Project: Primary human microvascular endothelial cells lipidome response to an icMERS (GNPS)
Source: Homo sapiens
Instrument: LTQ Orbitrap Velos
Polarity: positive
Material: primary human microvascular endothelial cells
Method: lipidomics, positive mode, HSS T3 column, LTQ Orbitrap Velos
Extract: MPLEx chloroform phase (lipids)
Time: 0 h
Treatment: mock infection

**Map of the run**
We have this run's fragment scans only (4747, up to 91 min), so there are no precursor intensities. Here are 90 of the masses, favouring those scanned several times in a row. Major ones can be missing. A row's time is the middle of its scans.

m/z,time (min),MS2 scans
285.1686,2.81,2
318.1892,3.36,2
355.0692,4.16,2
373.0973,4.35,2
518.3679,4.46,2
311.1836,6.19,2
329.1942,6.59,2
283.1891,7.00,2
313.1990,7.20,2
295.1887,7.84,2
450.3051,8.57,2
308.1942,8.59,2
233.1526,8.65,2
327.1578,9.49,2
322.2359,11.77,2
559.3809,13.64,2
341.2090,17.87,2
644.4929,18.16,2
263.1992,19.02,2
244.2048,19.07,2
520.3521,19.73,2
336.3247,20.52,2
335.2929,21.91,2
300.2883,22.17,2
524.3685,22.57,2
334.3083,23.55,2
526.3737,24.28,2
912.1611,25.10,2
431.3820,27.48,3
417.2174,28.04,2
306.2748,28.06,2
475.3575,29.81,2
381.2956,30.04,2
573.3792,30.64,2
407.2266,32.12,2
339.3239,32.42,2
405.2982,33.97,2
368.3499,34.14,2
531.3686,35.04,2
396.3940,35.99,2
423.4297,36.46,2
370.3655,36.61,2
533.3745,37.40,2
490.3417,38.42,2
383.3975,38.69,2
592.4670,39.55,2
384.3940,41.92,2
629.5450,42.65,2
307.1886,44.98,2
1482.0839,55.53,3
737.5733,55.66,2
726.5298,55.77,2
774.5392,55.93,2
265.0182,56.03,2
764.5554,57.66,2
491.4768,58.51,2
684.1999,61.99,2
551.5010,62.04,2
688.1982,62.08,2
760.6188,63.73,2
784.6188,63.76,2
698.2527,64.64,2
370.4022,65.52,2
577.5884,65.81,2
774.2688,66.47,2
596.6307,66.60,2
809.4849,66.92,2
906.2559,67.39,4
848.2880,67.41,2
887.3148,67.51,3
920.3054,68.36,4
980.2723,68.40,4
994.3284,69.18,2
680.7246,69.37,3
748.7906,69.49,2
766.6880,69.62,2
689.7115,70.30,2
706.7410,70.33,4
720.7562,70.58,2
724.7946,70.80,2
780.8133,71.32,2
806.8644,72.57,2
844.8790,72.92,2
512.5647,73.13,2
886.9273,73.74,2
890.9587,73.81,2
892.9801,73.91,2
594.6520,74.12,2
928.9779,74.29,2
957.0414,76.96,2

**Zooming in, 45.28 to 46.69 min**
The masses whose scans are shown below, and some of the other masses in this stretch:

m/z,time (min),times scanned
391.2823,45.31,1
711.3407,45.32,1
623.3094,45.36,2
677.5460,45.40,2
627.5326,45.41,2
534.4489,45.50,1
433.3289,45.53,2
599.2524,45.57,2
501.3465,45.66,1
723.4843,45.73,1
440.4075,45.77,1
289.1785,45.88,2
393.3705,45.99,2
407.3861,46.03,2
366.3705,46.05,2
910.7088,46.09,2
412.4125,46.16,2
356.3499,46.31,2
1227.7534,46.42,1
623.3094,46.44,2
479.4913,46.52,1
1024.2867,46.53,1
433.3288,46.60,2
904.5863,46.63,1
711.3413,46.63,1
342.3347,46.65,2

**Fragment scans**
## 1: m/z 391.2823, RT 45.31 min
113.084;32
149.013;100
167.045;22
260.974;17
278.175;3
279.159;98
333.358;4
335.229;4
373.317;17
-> Tentative composition C24H39O4+. Much of the strong signal is not assigned to this ion.

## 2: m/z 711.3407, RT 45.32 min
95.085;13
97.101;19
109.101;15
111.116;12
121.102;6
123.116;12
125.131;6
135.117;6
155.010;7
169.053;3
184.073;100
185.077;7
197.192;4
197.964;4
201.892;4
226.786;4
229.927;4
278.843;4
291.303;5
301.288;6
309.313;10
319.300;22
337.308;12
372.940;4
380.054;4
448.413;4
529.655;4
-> Small ions: 125.131 C9H17+, 123.116 C9H15+, 111.116 C8H15+, 109.101 C8H13+, 97.101 C7H13+, 95.085 C7H11+. No formula scored well. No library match.

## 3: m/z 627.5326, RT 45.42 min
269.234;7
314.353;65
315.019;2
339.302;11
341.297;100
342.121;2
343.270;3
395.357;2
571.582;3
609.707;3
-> Ion formula C41H71O4+; adduct and structure open. A better scan would help confirm this. Much of the strong signal is not assigned to this ion.

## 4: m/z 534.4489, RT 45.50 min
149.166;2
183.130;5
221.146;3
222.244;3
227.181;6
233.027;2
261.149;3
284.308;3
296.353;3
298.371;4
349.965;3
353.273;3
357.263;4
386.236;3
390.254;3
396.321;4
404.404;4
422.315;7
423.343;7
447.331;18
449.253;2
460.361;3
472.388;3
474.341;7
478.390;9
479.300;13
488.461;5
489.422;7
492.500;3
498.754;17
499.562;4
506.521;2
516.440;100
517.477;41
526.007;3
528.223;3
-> Tentative composition C33H60NO4+. (p = 0.83).
Annotated peaks:
  516.440 C33H58NO3+ (loss of H2O)

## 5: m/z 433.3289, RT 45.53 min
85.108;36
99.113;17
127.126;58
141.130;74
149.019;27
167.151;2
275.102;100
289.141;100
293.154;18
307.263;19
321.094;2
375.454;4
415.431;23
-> Ion formula C27H45O4+; adduct and structure open. A better scan would help confirm this. Much of the strong signal is not assigned to this ion.

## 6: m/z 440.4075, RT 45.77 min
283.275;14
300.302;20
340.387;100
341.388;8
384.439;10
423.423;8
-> Ion formula C27H54NO3+; adduct and structure open. A better scan would help confirm this. Much of the strong signal is not assigned to this ion.

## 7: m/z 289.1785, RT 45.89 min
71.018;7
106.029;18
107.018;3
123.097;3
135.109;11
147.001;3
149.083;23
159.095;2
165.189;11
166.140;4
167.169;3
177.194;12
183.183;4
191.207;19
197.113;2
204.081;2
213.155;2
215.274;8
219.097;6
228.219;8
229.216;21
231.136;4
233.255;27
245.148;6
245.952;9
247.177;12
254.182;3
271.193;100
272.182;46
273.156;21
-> Tentative composition C18H25O3+. A better scan would help confirm this. Much of the strong signal is not assigned to this ion.

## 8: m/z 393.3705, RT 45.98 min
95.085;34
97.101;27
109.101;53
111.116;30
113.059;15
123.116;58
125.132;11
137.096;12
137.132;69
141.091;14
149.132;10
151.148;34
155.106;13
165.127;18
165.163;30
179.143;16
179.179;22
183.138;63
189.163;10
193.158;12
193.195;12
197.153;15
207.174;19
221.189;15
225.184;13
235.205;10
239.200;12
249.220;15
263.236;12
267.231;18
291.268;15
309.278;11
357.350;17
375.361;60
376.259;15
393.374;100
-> Tentative composition C26H49O2+. (p = 0.82).
Annotated peaks:
  95.085 C7H11+
  97.101 C7H13+
  109.101 C8H13+
  111.116 C8H15+
  113.059 C6H9O2+
  123.116 C9H15+
  125.132 C9H17+
  137.096 C9H13O+
  137.132 C10H17+
  141.091 C8H13O2+
  149.132 C11H17+
  151.148 C11H19+
  155.106 C9H15O2+
  165.127 C11H17O+
  165.163 C12H21+
  179.143 C12H19O+
  179.179 C13H23+
  183.138 C11H19O2+
  189.163 C14H21+
  193.158 C13H21O+
  193.195 C14H25+
  197.153 C12H21O2+ (loss of C14H28)
  207.174 C14H23O+ (loss of C12H26O)
  221.189 C15H25O+ (loss of C11H24O)
  225.184 C14H25O2+ (loss of C12H24)
  235.205 C16H27O+ (loss of C10H22O)
  239.200 C15H27O2+ (loss of C11H22)
  249.220 C17H29O+ (loss of C9H20O)
  263.236 C18H31O+ (loss of C8H18O)
  267.231 C17H31O2+ (loss of C9H18)
  291.268 C20H35O+ (loss of C6H14O)
  309.278 C20H37O2+ (loss of C6H12)
  357.350 C26H45+ (loss of 2 H2O)
  375.361 C26H47O+ (loss of H2O)
  393.374 precursor

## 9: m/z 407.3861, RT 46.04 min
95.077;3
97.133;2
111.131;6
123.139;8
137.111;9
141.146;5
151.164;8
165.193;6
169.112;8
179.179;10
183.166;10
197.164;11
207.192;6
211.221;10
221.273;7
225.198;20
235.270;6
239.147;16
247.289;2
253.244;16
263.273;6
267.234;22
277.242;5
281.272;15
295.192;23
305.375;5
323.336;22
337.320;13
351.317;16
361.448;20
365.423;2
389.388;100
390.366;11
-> Ion formula C27H51O2+; adduct and structure open. A better scan would help confirm this. Much of the strong signal is not assigned to this ion.

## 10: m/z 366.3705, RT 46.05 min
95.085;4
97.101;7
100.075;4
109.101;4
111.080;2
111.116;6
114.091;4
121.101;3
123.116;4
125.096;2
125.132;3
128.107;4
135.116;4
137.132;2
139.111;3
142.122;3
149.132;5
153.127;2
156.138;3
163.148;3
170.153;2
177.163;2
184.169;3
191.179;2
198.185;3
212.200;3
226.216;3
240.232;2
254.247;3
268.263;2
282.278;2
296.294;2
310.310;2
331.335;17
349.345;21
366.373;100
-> Ion C24H48NO+, likely [M+H]+ of C24H47NO; structure open. (p = 0.98). Likely class: Fatty Acyls.
Annotated peaks:
  95.085 C7H11+
  97.101 C7H13+
  100.075 C5H10NO+
  109.101 C8H13+
  111.080 C7H11O+
  111.116 C8H15+
  114.091 C6H12NO+
  121.101 C9H13+
  123.116 C9H15+
  125.096 C8H13O+
  125.132 C9H17+
  128.107 C7H14NO+
  135.116 C10H15+
  137.132 C10H17+
  139.111 C9H15O+
  142.122 C8H16NO+
  149.132 C11H17+
  153.127 C10H17O+
  156.138 C9H18NO+
  163.148 C12H19+
  170.153 C10H20NO+ (loss of C14H28)
  177.163 C13H21+
  184.169 C11H22NO+ (loss of C13H26)
  191.179 C14H23+
  198.185 C12H24NO+ (loss of C12H24)
  212.200 C13H26NO+ (loss of C11H22)
  226.216 C14H28NO+ (loss of C10H20)
  240.232 C15H30NO+ (loss of C9H18)
  254.247 C16H32NO+ (loss of C8H16)
  268.263 C17H34NO+ (loss of C7H14)
  282.278 C18H36NO+ (loss of C6H12)
  296.294 C19H38NO+ (loss of C5H10)
  310.310 C20H40NO+ (loss of C4H8)
  331.335 C24H43+ (loss of H2O + NH3)
  349.345 C24H45O+ (loss of NH3)
  366.373 precursor

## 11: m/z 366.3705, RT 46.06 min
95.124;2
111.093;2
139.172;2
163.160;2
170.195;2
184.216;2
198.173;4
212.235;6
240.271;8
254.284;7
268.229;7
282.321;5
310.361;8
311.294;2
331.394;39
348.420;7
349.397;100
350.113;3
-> Ion formula C24H48NO+; adduct and structure open. A better scan would help confirm this. Much of the strong signal is not assigned to this ion.

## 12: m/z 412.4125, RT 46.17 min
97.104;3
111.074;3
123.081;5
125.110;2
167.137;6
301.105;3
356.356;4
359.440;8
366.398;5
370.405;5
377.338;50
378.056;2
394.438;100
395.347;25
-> Tentative composition C26H54NO2+. Much of the strong signal is not assigned to this ion.

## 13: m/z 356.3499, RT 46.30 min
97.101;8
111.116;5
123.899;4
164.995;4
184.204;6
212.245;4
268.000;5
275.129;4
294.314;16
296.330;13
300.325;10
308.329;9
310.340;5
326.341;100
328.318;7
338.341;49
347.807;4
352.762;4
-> Ion C22H46NO2+, likely [M+H]+ of C22H45NO2; structure open. (p = 0.91).
Candidates for C22H45NO2 [M+H]+, with the chance of each:
  n-oleyldiethanolamine, CCCCCCCCC=CCCCCCCCCN(CCO)CCO (12%)
  something else (88%)
Annotated peaks:
  97.101 C7H13+
  111.116 C8H15+
  294.314 C20H40N+ (loss of C2H6O2)
  296.330 C20H42N+ (loss of C2H4O2)
  300.325 C19H42NO+ (loss of C3H4O)
  308.329 C21H42N+ (loss of CH4O2)
  326.341 C21H44NO+ (loss of CH2O)
  328.318 C20H42NO2+ (loss of C2H4)
  338.341 C22H44NO+ (loss of H2O)

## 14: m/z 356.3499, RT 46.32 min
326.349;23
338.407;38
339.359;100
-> Ion formula C22H46NO2+; adduct and structure open. Much of the strong signal is not assigned to this ion.

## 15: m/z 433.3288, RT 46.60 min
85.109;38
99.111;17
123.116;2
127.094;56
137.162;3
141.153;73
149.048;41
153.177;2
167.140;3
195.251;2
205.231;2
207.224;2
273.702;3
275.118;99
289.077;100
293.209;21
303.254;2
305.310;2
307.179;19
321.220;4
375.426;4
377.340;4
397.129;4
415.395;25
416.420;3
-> Ion formula C27H45O4+; adduct and structure open. A better scan would help confirm this. Much of the strong signal is not assigned to this ion.

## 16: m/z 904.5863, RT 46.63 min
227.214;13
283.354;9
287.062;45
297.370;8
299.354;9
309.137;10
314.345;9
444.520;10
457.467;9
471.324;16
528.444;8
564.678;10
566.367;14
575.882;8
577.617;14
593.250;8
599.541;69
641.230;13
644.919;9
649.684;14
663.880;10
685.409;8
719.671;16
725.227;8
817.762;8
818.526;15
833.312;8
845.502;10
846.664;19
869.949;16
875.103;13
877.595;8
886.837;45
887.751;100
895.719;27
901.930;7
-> Tentative composition C47H87NO13P+. Much of the strong signal is not assigned to this ion.

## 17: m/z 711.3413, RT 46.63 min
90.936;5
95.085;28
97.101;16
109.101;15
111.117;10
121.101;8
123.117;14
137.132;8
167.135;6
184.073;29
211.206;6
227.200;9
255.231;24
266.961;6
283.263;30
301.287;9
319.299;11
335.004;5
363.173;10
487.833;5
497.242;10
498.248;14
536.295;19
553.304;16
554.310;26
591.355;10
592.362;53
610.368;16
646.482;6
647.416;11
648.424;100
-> Small ions: 137.132 C10H17+, 123.117 C9H15+, 121.101 C9H13+, 111.117 C8H15+, 109.101 C8H13+, 97.101 C7H13+, 95.085 C7H11+. No formula scored well. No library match.

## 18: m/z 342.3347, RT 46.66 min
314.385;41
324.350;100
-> Ion formula C21H44NO2+; adduct and structure open. A better scan would help confirm this.

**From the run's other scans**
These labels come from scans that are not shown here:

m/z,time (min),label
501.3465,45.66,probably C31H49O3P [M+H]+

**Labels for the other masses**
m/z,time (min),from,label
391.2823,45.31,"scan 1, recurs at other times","tentatively C24H39O4+ (the spectrum may be mixed) (perhaps background, or a peak's tail)"
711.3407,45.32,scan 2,unknown
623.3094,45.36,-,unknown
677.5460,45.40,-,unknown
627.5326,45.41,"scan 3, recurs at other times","probably C41H71O4+ (the spectrum may be mixed) (perhaps background, or a peak's tail)"
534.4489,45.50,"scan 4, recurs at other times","tentatively C33H60NO4+ (perhaps background, or a peak's tail)"
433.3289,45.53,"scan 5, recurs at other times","probably C27H45O4+ (the spectrum may be mixed) (perhaps background, or a peak's tail)"
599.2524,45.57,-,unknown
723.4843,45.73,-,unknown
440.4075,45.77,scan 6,probably C27H54NO3+ (the spectrum may be mixed)
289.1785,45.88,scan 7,tentatively C18H25O3+ (the spectrum may be mixed)
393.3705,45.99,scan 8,tentatively C26H49O2+
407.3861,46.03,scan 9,probably C27H51O2+ (the spectrum may be mixed)
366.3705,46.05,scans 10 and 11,probably C24H47NO [M+H]+
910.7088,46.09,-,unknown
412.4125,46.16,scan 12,tentatively C26H54NO2+ (the spectrum may be mixed)
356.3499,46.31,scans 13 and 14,probably C22H45NO2 [M+H]+
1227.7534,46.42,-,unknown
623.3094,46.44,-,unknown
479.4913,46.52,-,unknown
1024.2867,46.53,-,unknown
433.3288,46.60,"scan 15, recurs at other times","probably C27H45O4+ (the spectrum may be mixed) (perhaps background, or a peak's tail)"
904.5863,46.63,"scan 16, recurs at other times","tentatively C47H87NO13P+ (the spectrum may be mixed) (perhaps background, or a peak's tail)"
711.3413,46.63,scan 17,unknown
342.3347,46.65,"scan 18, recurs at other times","probably C21H44NO2+ (perhaps background, or a peak's tail)"